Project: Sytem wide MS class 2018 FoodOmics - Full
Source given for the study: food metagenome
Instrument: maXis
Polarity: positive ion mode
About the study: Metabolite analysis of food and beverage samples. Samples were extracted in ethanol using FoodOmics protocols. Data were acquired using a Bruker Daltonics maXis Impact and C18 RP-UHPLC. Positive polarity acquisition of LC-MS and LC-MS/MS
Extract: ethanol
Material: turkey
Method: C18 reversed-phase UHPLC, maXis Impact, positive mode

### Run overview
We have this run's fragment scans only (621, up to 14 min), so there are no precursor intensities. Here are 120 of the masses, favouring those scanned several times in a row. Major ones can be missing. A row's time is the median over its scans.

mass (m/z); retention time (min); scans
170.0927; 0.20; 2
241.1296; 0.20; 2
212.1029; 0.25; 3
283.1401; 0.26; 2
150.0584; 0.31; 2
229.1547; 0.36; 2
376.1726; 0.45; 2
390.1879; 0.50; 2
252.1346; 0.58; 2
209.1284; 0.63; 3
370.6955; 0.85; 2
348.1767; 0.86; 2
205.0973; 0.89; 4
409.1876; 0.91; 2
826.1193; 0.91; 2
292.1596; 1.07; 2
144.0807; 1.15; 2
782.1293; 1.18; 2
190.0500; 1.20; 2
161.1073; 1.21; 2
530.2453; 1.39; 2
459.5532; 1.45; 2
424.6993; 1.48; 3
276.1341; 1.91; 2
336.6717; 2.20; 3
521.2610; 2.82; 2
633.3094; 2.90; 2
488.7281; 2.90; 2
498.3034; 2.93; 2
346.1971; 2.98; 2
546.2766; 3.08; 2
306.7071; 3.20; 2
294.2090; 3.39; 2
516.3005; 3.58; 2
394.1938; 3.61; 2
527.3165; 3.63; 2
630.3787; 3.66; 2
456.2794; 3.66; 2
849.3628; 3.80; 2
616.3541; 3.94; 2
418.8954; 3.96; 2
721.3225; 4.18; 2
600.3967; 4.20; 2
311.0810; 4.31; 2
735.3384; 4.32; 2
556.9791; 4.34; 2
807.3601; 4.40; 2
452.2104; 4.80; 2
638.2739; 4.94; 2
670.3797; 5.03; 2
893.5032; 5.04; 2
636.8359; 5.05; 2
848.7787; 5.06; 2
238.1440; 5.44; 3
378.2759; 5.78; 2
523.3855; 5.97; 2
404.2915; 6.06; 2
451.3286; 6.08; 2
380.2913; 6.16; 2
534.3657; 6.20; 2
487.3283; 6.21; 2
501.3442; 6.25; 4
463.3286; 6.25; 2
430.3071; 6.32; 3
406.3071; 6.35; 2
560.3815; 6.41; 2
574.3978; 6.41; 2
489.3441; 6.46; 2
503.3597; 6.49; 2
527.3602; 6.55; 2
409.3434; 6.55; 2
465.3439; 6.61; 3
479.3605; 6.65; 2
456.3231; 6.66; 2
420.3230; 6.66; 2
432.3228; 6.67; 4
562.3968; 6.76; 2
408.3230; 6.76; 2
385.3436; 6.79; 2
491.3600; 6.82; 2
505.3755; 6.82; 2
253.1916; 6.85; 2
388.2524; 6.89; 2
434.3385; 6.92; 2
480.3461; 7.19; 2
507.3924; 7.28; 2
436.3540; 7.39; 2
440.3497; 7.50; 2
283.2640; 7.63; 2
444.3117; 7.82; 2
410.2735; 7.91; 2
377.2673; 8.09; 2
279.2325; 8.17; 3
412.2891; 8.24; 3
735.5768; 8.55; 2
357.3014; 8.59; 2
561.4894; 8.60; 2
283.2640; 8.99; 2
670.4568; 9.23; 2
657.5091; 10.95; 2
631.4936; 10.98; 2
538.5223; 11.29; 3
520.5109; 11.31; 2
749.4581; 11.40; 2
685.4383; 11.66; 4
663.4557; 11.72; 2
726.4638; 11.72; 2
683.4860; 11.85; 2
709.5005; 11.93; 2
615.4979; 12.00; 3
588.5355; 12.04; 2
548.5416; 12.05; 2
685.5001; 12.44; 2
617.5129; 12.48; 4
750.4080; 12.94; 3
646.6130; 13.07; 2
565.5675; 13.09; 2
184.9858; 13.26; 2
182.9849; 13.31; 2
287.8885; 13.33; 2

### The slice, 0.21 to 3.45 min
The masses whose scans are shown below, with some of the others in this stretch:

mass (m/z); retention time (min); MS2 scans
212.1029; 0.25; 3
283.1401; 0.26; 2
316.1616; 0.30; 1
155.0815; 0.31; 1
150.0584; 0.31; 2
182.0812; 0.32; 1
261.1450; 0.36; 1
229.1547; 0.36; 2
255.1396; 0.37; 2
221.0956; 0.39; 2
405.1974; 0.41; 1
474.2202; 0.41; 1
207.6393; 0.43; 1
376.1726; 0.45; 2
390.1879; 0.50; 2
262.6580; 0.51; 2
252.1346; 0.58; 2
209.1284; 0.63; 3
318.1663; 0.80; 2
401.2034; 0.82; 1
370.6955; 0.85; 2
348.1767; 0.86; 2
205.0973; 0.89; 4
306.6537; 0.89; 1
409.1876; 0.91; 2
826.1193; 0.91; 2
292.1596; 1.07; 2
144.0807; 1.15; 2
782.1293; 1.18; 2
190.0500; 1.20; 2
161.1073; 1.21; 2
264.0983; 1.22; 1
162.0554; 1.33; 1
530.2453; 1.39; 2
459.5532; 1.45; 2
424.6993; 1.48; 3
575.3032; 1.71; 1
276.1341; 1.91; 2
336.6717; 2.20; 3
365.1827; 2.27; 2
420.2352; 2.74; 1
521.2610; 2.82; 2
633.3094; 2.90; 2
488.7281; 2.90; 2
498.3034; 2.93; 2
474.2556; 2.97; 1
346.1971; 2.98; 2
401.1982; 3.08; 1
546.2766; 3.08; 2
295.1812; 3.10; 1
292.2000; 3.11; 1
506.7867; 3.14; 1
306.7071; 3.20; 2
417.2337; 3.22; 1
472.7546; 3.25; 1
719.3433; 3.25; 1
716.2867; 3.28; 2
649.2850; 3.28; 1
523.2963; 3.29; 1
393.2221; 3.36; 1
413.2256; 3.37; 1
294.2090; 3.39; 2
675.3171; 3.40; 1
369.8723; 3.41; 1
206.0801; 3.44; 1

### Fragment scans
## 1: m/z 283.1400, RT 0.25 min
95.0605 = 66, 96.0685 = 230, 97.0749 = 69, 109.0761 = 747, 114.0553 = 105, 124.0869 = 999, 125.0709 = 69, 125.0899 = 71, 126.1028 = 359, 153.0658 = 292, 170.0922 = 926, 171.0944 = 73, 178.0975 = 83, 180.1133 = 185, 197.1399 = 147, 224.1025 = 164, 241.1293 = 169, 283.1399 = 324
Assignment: C12H19N4O4+; most likely C12H18N4O4 as [M+H]+. No structure assigned. (p = 1.00). Class: Peptidomimetics.
Annotated peaks: m/z 95.0605 C5H7N2+; m/z 109.0761 C6H9N2+; m/z 114.0553 C5H8NO2+; m/z 124.0869 C6H10N3+; m/z 125.0709 C6H9N2O+; m/z 126.1028 C6H12N3+; m/z 153.0658 C7H9N2O2+; m/z 170.0922 C7H12N3O2+; m/z 178.0975 C9H12N3O+; m/z 180.1133 C9H14N3O+; m/z 197.1399 C9H17N4O+; m/z 224.1025 C10H14N3O3+; m/z 241.1293 C10H17N4O3+; m/z 283.1399 C12H19N4O4+ precursor
Ranked candidates for C12H18N4O4 [M+H]+: CC(=O)NCCC(=O)NC(Cc1cncn1C)C(=O)O (in silico) 0.23; something else 0.77

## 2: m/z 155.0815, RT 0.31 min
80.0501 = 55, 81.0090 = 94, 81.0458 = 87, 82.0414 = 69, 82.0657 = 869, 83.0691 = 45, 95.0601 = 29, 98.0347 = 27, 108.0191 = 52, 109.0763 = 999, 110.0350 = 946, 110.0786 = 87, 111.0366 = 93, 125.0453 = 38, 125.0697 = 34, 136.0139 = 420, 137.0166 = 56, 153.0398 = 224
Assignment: C7H11N2O2+; most likely C7H10N2O2 as [M+H]+. No structure assigned. (p = 0.96).
Annotated peaks: m/z 80.0501 C5H6N+; m/z 81.0090 C3HN2O+; m/z 82.0657 C5H8N+; m/z 109.0763 C6H9N2+

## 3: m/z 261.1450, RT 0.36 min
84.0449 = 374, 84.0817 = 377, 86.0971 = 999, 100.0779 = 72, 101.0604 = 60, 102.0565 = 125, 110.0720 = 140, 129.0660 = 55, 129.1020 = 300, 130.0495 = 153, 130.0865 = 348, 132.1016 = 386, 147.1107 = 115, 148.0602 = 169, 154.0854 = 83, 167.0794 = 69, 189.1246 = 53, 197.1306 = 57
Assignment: C11H21N2O5+; most likely C11H20N2O5 as [M+H]+. No structure assigned. (p = 0.99).
Annotated peaks: m/z 84.0449 C4H6NO+; m/z 84.0817 C5H10N+; m/z 86.0971 C5H12N+; m/z 101.0604 C5H9O2+; m/z 129.0660 C5H9N2O2+; m/z 129.1020 C6H13N2O+; m/z 130.0495 C5H8NO3+; m/z 130.0865 C6H12NO2+; m/z 132.1016 C6H14NO2+; m/z 148.0602 C5H10NO4+; m/z 189.1246 C8H17N2O3+
Ranked candidates for C11H20N2O5 [M+H]+: Leu-Glu, CC(C)CC(N)C(=O)NC(CCC(=O)O)C(=O)O 0.05; gamma-Glu-Ile, CCC(C)C(NC(=O)CCC(N)C(=O)O)C(=O)O 0.05; gamma-Glutamylleucine, CC(C)CC(NC(=O)CCC(N)C(=O)O)C(=O)O 0.04; something else 0.86

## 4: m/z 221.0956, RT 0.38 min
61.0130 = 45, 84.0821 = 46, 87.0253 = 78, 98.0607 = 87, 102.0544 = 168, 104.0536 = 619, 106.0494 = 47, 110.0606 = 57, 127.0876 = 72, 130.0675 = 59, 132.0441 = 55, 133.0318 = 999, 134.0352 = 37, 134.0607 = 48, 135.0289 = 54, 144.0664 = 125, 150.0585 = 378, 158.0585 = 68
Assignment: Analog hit: Met-C4:0 | CCCC(=O)NC(CCSC)C(=O)O | [M+H]+ | delta +0.9952 | +N -CH. Likely C8H16N2O3S, observed as [M+H]+. Treat the relationship as a lead only.
Annotated peaks: m/z 102.0544 C4H8NO2+; m/z 104.0536 C4H10NS+; m/z 106.0494 C3H8NO3+; m/z 127.0876 C6H11N2O+; m/z 133.0318 C5H9O2S+; m/z 150.0585 C5H12NO2S+

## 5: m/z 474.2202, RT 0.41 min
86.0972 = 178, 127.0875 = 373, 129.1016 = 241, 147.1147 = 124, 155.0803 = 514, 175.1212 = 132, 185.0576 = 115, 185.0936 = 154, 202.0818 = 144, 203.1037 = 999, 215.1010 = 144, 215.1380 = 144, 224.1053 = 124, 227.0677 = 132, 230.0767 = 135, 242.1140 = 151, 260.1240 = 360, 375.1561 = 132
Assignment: C19H32N5O9+; most likely C19H31N5O9 as [M+H]+. No structure assigned. (p = 0.94).
Annotated peaks: m/z 86.0972 C5H12N+; m/z 127.0875 C6H11N2O+; m/z 129.1016 C6H13N2O+; m/z 155.0803 C5H9N5O+•; m/z 185.0576 C10H7N3O+•; m/z 202.0818 C7H12N3O4+; m/z 203.1037 C8H15N2O4+; m/z 215.1010 C7H13N5O3+•; m/z 227.0677 C9H11N2O5+; m/z 230.0767 C8H12N3O5+; m/z 242.1140 C10H16N3O4+; m/z 260.1240 C10H18N3O5+; m/z 375.1561 C17H21N5O5+•
Ranked candidates for C19H31N5O9 [M+H]+: CC(C)C(N)C(=O)NC(CC(=O)O)C(=O)NCC(=O)N1CCCC1C(=O)NC(CO)C(=O)O (in silico) 0.18; something else 0.82

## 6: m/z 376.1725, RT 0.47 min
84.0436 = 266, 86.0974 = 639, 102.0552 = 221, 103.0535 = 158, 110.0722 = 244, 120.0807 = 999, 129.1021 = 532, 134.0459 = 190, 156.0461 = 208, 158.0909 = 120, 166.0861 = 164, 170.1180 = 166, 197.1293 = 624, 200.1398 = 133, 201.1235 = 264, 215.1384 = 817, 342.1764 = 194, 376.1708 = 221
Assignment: C15H26N3O8+; most likely C15H25N3O8 as [M+H]+. No structure assigned. (p = 0.96).
Annotated peaks: m/z 84.0436 C4H6NO+; m/z 86.0974 C5H12N+; m/z 102.0552 C4H8NO2+; m/z 103.0535 C8H7+; m/z 110.0722 C5H8N3+; m/z 120.0807 C8H10N+; m/z 129.1021 C6H13N2O+; m/z 134.0459 C4H8NO4+; m/z 166.0861 C9H12NO2+; m/z 170.1180 C9H16NO2+; m/z 197.1293 C10H17N2O2+; m/z 200.1398 C9H18N3O2+; m/z 201.1235 C9H17N2O3+; m/z 215.1384 C10H19N2O3+; m/z 376.1708 C15H26N3O8+ precursor
Ranked candidates for C15H25N3O8 [M+H]+: Glu-Leu-Asp, CC(C)CC(NC(=O)C(N)CCC(=O)O)C(=O)NC(CC(=O)O)C(=O)O 0.11; Glu-Ile-Asp, CCC(C)C(NC(=O)C(N)CCC(=O)O)C(=O)NC(CC(=O)O)C(=O)O 0.06; something else 0.83

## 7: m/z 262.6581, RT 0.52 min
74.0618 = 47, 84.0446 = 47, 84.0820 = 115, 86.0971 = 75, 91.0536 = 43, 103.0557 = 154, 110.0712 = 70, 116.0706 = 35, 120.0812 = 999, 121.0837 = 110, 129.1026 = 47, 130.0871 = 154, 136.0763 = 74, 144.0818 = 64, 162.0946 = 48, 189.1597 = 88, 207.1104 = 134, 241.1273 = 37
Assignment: No annotation.

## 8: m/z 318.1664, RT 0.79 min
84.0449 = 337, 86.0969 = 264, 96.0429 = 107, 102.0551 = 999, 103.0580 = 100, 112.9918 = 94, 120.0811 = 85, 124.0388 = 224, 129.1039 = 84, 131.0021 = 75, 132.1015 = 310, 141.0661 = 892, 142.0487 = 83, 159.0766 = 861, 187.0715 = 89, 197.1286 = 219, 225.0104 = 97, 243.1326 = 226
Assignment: C13H24N3O6+; most likely C13H23N3O6 as [M+H]+. No structure assigned. (p = 0.98). Class: Carboxylic acids and derivatives.
Annotated peaks: m/z 84.0449 C4H6NO+; m/z 86.0969 C5H12N+; m/z 102.0551 C4H8NO2+; m/z 120.0811 C8H10N+; m/z 124.0388 C6H6NO2+; m/z 132.1015 C6H14NO2+; m/z 141.0661 C6H9N2O2+; m/z 159.0766 C6H11N2O3+; m/z 187.0715 C7H11N2O4+; m/z 197.1286 C10H17N2O2+
Ranked candidates for C13H23N3O6 [M+H]+: Gly-Glu-Leu, CC(C)CC(NC(=O)C(CCC(=O)O)NC(=O)CN)C(=O)O 0.12; Gly-Glu-Ile, CCC(C)C(NC(=O)C(CCC(=O)O)NC(=O)CN)C(=O)O 0.08; something else 0.80

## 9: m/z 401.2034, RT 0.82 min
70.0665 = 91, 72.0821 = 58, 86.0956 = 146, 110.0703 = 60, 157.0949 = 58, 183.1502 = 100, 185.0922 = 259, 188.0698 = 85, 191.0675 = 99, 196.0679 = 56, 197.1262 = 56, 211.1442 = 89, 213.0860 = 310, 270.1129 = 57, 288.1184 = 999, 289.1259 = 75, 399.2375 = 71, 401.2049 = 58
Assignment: C17H29N4O7+; most likely C17H28N4O7 as [M+H]+. No structure assigned. (p = 0.98).
Annotated peaks: m/z 86.0956 C5H12N+; m/z 183.1502 C10H19N2O+; m/z 185.0922 C8H13N2O3+; m/z 191.0675 C6H11N2O5+; m/z 211.1442 C11H19N2O2+; m/z 213.0860 C9H13N2O4+; m/z 270.1129 C16H16NO3+; m/z 288.1184 C11H18N3O6+; m/z 401.2049 C17H29N4O7+ precursor

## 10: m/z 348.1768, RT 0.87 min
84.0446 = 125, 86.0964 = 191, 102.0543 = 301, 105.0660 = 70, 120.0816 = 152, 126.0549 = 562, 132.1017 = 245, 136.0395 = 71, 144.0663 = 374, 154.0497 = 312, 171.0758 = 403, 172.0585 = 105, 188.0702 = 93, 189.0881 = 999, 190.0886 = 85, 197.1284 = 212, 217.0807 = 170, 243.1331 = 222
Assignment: C14H26N3O7+; most likely C14H25N3O7 as [M+H]+. No structure assigned. (p = 0.96).
Annotated peaks: m/z 84.0446 C4H6NO+; m/z 86.0964 C5H12N+; m/z 102.0543 C4H8NO2+; m/z 105.0660 C3H9N2O2+; m/z 120.0816 C8H10N+; m/z 126.0549 C6H8NO2+; m/z 132.1017 C6H14NO2+; m/z 136.0395 C7H6NO2+; m/z 144.0663 C6H10NO3+; m/z 154.0497 C7H8NO3+; m/z 171.0758 C7H11N2O3+; m/z 188.0702 C11H10NO2+; m/z 189.0881 C7H13N2O4+; m/z 197.1284 C10H17N2O2+; m/z 243.1331 C11H19N2O4+
Ranked candidates for C14H25N3O7 [M+H]+: Ser-Glu-Leu, CC(C)CC(NC(=O)C(CCC(=O)O)NC(=O)C(N)CO)C(=O)O 0.24; Ser-Glu-Ile, CCC(C)C(NC(=O)C(CCC(=O)O)NC(=O)C(N)CO)C(=O)O 0.07; something else 0.69

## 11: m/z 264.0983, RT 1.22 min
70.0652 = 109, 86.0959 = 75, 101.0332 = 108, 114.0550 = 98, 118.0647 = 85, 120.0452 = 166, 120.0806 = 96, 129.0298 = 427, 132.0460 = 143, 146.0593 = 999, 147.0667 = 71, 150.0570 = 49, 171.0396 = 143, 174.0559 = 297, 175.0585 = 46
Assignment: Best ion formula, uncertain: C12H14N3O4+. (p = 0.89).
Annotated peaks: m/z 70.0652 C4H8N+; m/z 114.0550 C5H8NO2+; m/z 118.0647 C8H8N+; m/z 120.0452 C7H6NO+; m/z 120.0806 C8H10N+; m/z 129.0298 C4H5N2O3+; m/z 146.0593 C9H8NO+; m/z 171.0396 C6H7N2O4+; m/z 174.0559 C10H8NO2+

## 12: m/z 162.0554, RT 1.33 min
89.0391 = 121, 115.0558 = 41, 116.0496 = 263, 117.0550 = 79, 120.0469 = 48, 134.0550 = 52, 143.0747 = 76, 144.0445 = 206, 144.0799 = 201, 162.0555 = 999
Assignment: Ion formula C9H8NO2+; adduct and structure open. May be an in-source fragment. (p = 0.95).
Annotated peaks: m/z 89.0391 C7H5+; m/z 116.0496 C8H6N+; m/z 144.0445 C9H6NO+; m/z 162.0555 C9H8NO2+ precursor

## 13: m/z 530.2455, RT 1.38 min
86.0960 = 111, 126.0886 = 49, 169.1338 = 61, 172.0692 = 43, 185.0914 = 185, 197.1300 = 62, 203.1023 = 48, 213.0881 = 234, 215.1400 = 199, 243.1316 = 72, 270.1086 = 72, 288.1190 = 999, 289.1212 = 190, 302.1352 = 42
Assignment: C22H36N5O10+; most likely C22H35N5O10 as [M+H]+. No structure assigned. (p = 0.98).
Annotated peaks: m/z 86.0960 C5H12N+; m/z 169.1338 C9H17N2O+; m/z 203.1023 C8H15N2O4+; m/z 213.0881 C9H13N2O4+; m/z 215.1400 C10H19N2O3+; m/z 243.1316 C6H19N4O6+; m/z 270.1086 C11H16N3O5+; m/z 288.1190 C11H18N3O6+; m/z 302.1352 C12H20N3O6+
Ranked candidates for C22H35N5O10 [M+H]+: CCC(C)C(NC(=O)C(N)CCC(=O)O)C(=O)N1CCCC1C(=O)NC(CC(=O)O)C(=O)NCC(=O)O (in silico) 0.09; CC(C)CC(NC(=O)C(N)CCC(=O)O)C(=O)N1CCCC1C(=O)NC(CC(=O)O)C(=O)NCC(=O)O (in silico) 0.06; something else 0.85

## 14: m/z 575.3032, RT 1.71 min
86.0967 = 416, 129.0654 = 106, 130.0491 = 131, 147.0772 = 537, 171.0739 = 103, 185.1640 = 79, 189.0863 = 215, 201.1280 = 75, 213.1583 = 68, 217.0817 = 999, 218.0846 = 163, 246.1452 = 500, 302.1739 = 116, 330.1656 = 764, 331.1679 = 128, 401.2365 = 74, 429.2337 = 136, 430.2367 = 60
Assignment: C24H43N6O10+; most likely C24H42N6O10 as [M+H]+. No structure assigned. (p = 1.00). Class: Carboxylic acids and derivatives.
Annotated peaks: m/z 86.0967 C5H12N+; m/z 129.0654 C5H9N2O2+; m/z 147.0772 C5H11N2O3+; m/z 201.1280 C14H17O+; m/z 217.0817 C8H13N2O5+; m/z 246.1452 C10H20N3O4+; m/z 330.1656 C14H24N3O6+; m/z 429.2337 C19H33N4O7+

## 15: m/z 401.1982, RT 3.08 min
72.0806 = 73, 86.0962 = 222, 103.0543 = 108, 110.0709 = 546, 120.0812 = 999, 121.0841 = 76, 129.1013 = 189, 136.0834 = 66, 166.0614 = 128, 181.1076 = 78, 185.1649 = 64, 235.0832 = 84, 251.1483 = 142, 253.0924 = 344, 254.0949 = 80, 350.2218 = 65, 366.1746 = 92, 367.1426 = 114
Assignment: Low-mass fragments fit 120.0812 C8H10N+, 110.0709 C5H8N3+, 103.0543 C8H7+, 86.0962 C5H12N+, 72.0806 C4H10N+.

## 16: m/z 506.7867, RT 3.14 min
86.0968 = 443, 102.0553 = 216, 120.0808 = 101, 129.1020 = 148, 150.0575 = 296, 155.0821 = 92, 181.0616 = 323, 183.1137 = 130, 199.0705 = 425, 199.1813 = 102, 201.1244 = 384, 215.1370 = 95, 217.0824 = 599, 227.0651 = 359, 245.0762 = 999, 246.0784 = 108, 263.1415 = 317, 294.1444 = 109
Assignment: Low-mass fragments fit 120.0808 C8H10N+, 102.0553 C4H8NO2+, 86.0968 C5H12N+.

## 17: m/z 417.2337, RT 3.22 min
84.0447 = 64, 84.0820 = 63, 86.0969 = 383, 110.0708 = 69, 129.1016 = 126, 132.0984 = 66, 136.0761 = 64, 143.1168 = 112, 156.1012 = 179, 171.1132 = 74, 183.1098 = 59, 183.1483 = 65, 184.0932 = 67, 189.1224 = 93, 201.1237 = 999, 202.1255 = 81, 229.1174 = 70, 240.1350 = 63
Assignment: Low-mass fragments fit 136.0761 C8H10NO+, 110.0708 C5H8N3+, 86.0969 C5H12N+, 84.0447 C4H6NO+.

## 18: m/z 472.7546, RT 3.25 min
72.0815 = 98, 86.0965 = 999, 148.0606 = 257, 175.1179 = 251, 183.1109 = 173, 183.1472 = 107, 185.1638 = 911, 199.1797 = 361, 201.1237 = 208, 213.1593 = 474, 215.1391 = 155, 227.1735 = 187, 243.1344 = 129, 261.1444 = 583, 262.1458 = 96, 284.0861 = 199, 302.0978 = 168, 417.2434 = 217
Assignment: Low-mass fragments fit 86.0965 C5H12N+, 72.0815 C4H10N+.

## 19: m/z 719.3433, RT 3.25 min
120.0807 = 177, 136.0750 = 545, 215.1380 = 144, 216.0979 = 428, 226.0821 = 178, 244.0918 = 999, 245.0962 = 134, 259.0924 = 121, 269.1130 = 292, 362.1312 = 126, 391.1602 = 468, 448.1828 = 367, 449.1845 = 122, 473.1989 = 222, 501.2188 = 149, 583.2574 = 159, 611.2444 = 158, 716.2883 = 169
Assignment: Best ion formula, uncertain: C30H51N6O14+. This scan alone may not settle the call. (p = 0.72).
Annotated peaks: m/z 120.0807 C8H10N+; m/z 136.0750 C8H10NO+; m/z 216.0979 C8H14N3O4+; m/z 226.0821 C9H12N3O4+; m/z 259.0924 C10H15N2O6+; m/z 269.1130 C12H17N2O5+; m/z 448.1828 C19H30NO11+; m/z 583.2574 C21H39N6O13+; m/z 611.2444 C28H39N2O13+

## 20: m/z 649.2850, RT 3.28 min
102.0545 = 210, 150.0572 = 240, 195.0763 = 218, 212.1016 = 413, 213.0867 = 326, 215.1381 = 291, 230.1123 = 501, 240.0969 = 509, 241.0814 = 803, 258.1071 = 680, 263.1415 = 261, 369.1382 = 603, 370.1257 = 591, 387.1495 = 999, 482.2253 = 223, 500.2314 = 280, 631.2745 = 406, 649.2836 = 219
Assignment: C32H40F3N4O7+ fits the precursor's mass; [M+H]+ of C32H39F3N4O7. Structure not assigned.
Annotated peaks: m/z 102.0545 C4H8NO2+; m/z 150.0572 C5H9FNO3+; m/z 195.0763 C9H11N2O3+; m/z 212.1016 C7H13F3N3O+; m/z 213.0867 C9H13N2O4+; m/z 215.1381 C10H19N2O3+; m/z 230.1123 C7H15F3N3O2+; m/z 258.1071 C8H15F3N3O3+; m/z 263.1415 C11H20FN2O4+; m/z 500.2314 C31H29F3N3+; m/z 631.2745 C32H38F3N4O6+; m/z 649.2836 C32H40F3N4O7+ precursor

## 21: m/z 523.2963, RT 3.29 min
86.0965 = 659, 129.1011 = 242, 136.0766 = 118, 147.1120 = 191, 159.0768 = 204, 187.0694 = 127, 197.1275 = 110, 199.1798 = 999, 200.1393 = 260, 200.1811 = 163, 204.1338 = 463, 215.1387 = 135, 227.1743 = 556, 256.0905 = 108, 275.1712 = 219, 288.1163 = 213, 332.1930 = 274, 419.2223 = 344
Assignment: Low-mass fragments fit 159.0768 C6H11N2O3+, 136.0766 C8H10NO+, 86.0965 C5H12N+.

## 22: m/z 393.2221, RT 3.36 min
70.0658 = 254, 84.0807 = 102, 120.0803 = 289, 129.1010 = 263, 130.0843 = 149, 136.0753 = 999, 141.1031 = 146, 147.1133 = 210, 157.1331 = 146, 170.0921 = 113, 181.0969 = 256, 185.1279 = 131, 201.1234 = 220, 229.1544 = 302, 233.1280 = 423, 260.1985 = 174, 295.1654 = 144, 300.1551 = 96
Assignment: Low-mass fragments fit 170.0921 C7H12N3O2+, 141.1031 C7H13N2O+, 120.0803 C8H10N+, 84.0807 C5H10N+, 70.0658 C4H8N+.

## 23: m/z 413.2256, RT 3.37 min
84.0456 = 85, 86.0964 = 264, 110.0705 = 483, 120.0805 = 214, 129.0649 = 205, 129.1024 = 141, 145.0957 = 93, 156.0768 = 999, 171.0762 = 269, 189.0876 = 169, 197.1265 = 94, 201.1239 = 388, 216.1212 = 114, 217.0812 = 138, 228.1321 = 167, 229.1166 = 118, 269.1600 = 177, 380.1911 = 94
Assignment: Low-mass fragments fit 171.0762 C7H11N2O3+, 156.0768 C6H10N3O2+, 120.0805 C8H10N+, 110.0705 C5H8N3+, 86.0964 C5H12N+.

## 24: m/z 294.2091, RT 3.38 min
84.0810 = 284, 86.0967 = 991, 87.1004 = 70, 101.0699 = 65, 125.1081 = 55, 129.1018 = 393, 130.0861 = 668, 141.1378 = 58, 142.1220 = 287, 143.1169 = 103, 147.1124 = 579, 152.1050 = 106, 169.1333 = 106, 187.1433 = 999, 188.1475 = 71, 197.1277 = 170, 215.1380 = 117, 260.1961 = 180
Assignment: Low-mass fragments fit 86.0967 C5H12N+, 84.0810 C5H10N+.

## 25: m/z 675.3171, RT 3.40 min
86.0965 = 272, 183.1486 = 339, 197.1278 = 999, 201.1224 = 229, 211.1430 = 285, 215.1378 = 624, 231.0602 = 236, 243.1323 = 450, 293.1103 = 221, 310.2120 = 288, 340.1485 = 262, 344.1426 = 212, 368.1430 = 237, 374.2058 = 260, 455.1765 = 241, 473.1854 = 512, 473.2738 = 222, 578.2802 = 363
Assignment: C28H47N6O13+; most likely C28H46N6O13 as [M+H]+. No structure assigned. This scan alone may not settle the call. (p = 0.81).
Annotated peaks: m/z 86.0965 C5H12N+; m/z 183.1486 C10H19N2O+; m/z 197.1278 C10H17N2O2+; m/z 211.1430 C9H17N5O+•; m/z 243.1323 C9H17N5O3+•; m/z 293.1103 C9H17N4O7+; m/z 310.2120 C16H28N3O3+; m/z 473.1854 C14H29N6O12+

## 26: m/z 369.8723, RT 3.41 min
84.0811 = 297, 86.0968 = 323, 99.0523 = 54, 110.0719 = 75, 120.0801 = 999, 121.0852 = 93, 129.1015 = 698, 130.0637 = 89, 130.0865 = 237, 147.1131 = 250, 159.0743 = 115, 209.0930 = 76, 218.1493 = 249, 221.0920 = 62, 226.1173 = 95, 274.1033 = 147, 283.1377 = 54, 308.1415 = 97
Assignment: Low-mass fragments fit 147.1131 C6H15N2O2+, 130.0865 C6H12NO2+, 120.0801 C8H10N+, 86.0968 C5H12N+, 84.0811 C5H10N+.

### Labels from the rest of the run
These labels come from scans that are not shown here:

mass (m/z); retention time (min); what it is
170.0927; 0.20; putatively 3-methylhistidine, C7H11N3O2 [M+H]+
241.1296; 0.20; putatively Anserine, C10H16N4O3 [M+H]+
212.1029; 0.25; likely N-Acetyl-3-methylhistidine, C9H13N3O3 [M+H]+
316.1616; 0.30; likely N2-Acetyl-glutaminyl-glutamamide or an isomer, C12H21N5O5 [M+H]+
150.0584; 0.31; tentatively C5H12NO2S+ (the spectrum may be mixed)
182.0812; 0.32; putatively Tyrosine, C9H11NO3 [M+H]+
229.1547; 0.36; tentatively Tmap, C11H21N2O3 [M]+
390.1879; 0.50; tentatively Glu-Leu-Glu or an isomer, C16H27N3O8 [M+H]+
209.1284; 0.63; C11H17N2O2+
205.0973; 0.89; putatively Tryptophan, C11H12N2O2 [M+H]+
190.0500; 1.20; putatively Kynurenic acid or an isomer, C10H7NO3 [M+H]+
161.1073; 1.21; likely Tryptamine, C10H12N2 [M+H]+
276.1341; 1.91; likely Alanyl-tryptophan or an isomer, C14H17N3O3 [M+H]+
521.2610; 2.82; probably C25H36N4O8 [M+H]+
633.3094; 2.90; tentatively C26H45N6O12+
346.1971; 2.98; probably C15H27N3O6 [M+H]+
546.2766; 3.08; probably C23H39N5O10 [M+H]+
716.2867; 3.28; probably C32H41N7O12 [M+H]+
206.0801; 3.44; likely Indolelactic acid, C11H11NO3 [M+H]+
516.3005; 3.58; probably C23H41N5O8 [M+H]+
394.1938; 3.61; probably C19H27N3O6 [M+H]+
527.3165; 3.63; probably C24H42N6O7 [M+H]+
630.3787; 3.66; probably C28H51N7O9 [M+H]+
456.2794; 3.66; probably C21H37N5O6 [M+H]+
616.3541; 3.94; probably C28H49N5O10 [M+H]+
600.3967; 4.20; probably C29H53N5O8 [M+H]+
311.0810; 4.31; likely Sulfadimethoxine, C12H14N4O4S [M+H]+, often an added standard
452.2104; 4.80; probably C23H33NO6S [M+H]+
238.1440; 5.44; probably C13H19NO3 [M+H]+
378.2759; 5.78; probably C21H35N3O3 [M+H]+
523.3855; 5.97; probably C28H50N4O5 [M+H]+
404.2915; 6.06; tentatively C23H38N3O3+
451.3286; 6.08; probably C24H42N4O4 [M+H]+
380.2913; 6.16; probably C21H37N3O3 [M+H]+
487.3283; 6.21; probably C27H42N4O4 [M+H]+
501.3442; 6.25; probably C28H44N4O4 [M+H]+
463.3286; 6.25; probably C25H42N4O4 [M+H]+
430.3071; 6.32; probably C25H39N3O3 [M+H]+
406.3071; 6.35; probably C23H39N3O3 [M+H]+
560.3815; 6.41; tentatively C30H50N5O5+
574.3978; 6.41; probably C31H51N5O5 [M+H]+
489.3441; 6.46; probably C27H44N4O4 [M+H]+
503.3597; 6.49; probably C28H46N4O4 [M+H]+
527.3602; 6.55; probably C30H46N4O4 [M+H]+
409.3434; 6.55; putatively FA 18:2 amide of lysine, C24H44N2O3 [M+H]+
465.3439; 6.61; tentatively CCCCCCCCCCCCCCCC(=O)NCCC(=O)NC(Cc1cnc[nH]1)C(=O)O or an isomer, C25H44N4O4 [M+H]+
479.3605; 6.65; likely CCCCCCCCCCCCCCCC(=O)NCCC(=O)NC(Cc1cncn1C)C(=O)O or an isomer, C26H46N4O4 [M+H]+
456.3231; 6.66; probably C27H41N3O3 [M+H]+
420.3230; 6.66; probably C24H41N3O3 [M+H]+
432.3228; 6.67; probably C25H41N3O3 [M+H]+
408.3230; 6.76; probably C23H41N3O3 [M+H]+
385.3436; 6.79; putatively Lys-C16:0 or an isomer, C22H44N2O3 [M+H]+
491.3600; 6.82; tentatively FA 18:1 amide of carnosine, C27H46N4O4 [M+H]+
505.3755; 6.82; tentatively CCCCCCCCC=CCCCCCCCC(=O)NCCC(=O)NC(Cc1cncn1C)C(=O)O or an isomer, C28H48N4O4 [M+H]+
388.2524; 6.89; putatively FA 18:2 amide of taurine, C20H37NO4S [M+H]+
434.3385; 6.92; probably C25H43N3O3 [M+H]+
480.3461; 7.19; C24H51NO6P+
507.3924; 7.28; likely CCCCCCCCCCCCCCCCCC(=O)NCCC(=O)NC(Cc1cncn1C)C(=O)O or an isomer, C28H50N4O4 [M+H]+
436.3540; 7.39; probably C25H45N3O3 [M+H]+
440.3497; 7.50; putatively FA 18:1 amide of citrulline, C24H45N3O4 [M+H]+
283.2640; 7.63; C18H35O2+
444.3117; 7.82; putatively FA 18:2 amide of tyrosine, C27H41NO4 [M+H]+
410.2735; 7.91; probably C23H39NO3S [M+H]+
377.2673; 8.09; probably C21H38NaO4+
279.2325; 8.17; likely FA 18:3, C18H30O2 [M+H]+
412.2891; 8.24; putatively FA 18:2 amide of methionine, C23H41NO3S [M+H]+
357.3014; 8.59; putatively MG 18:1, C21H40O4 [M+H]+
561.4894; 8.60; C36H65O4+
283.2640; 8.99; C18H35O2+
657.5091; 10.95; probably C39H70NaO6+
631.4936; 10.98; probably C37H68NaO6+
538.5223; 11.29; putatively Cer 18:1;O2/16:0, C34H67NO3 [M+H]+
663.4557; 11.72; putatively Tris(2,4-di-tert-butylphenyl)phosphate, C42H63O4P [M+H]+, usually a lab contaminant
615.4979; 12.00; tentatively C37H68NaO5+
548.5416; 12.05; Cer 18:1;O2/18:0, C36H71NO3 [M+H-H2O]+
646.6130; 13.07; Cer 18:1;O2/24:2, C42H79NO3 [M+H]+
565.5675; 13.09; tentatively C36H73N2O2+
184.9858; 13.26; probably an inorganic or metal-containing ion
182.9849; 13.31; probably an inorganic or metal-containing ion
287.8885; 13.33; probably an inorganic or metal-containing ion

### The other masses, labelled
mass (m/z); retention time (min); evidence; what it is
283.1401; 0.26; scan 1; probably C12H18N4O4 [M+H]+
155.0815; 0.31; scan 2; probably C7H10N2O2 [M+H]+
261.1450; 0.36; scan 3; probably C11H20N2O5 [M+H]+
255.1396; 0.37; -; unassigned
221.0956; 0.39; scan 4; probably C8H16N2O3S [M+H]+
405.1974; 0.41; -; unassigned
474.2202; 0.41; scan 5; probably C19H31N5O9 [M+H]+
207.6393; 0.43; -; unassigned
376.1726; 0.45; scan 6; probably C15H25N3O8 [M+H]+
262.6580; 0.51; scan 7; unassigned
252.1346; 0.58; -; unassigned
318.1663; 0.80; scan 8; probably C13H23N3O6 [M+H]+
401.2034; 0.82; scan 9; probably C17H28N4O7 [M+H]+
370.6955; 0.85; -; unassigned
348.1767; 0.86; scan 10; probably C14H25N3O7 [M+H]+
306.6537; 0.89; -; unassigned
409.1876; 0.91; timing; probably [2M+H]+ of the molecule that gives 205.0973 (putatively Tryptophan)
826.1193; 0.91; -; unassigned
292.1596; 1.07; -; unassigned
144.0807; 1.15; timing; probably [M+H-NH3]+ of the molecule that gives 161.1073 (likely Tryptamine)
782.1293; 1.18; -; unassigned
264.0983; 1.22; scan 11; tentatively C12H14N3O4+
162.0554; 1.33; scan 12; probably C9H8NO2+
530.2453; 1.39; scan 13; probably C22H35N5O10 [M+H]+
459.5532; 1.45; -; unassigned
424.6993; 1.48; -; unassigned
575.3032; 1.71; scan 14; probably C24H42N6O10 [M+H]+
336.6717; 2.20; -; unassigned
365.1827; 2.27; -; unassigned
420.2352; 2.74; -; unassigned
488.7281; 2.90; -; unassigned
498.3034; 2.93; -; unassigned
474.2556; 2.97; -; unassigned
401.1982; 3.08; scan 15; unassigned
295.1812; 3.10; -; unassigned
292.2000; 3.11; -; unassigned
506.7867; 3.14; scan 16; unassigned
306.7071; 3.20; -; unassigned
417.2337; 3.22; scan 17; unassigned
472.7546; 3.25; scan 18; unassigned
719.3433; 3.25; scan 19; tentatively C30H51N6O14+
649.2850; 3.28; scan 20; probably C32H39F3N4O7 [M+H]+
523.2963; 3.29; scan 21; unassigned
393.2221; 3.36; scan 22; unassigned
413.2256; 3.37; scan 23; unassigned
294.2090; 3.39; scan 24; unassigned
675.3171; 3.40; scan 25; probably C28H46N6O13 [M+H]+
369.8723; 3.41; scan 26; unassigned
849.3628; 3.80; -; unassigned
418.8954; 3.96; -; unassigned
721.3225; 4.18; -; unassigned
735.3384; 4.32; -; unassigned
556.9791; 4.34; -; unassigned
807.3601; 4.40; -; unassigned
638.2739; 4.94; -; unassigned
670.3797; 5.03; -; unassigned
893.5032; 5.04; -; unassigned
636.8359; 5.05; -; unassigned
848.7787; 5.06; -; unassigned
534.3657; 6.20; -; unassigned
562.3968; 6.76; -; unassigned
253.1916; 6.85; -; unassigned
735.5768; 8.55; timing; probably [2M+Na]+ of the molecule that gives 357.3014 (putatively MG 18:1)
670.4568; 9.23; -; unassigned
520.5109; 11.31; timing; probably [M+H-H2O]+ of the molecule that gives 538.5223 (putatively Cer 18:1;O2/16:0)
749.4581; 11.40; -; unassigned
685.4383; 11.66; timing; probably [M+Na]+ of the molecule that gives 663.4557 (putatively Tris(2,4-di-tert-butylphenyl)phosphate), usually a lab contaminant
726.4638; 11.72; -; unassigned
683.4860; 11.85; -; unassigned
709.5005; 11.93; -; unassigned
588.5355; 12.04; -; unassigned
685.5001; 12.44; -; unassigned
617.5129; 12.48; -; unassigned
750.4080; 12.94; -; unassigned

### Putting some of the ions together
- At 0.89 min, 2 masses probably come from one molecule, putatively Tryptophan (C11H12N2O2): 205.0973 [M+H]+ and 409.1876 [2M+H]+.
- At 1.21 min, 2 masses probably come from one molecule, likely Tryptamine (C10H12N2): 161.1073 [M+H]+ and 144.0807 [M+H-NH3]+.
- At 8.59 min, 2 masses probably come from one molecule, putatively MG 18:1 (C21H40O4): 357.3014 [M+H]+ and 735.5768 [2M+Na]+.
- At 11.29 min, 2 masses probably come from one molecule, putatively Cer 18:1;O2/16:0 (C34H67NO3): 538.5223 [M+H]+ and 520.5109 [M+H-H2O]+.
- At 11.72 min, 2 masses probably come from one molecule, putatively Tris(2,4-di-tert-butylphenyl)phosphate (C42H63O4P), usually a lab contaminant: 663.4557 [M+H]+ and 685.4383 [M+Na]+.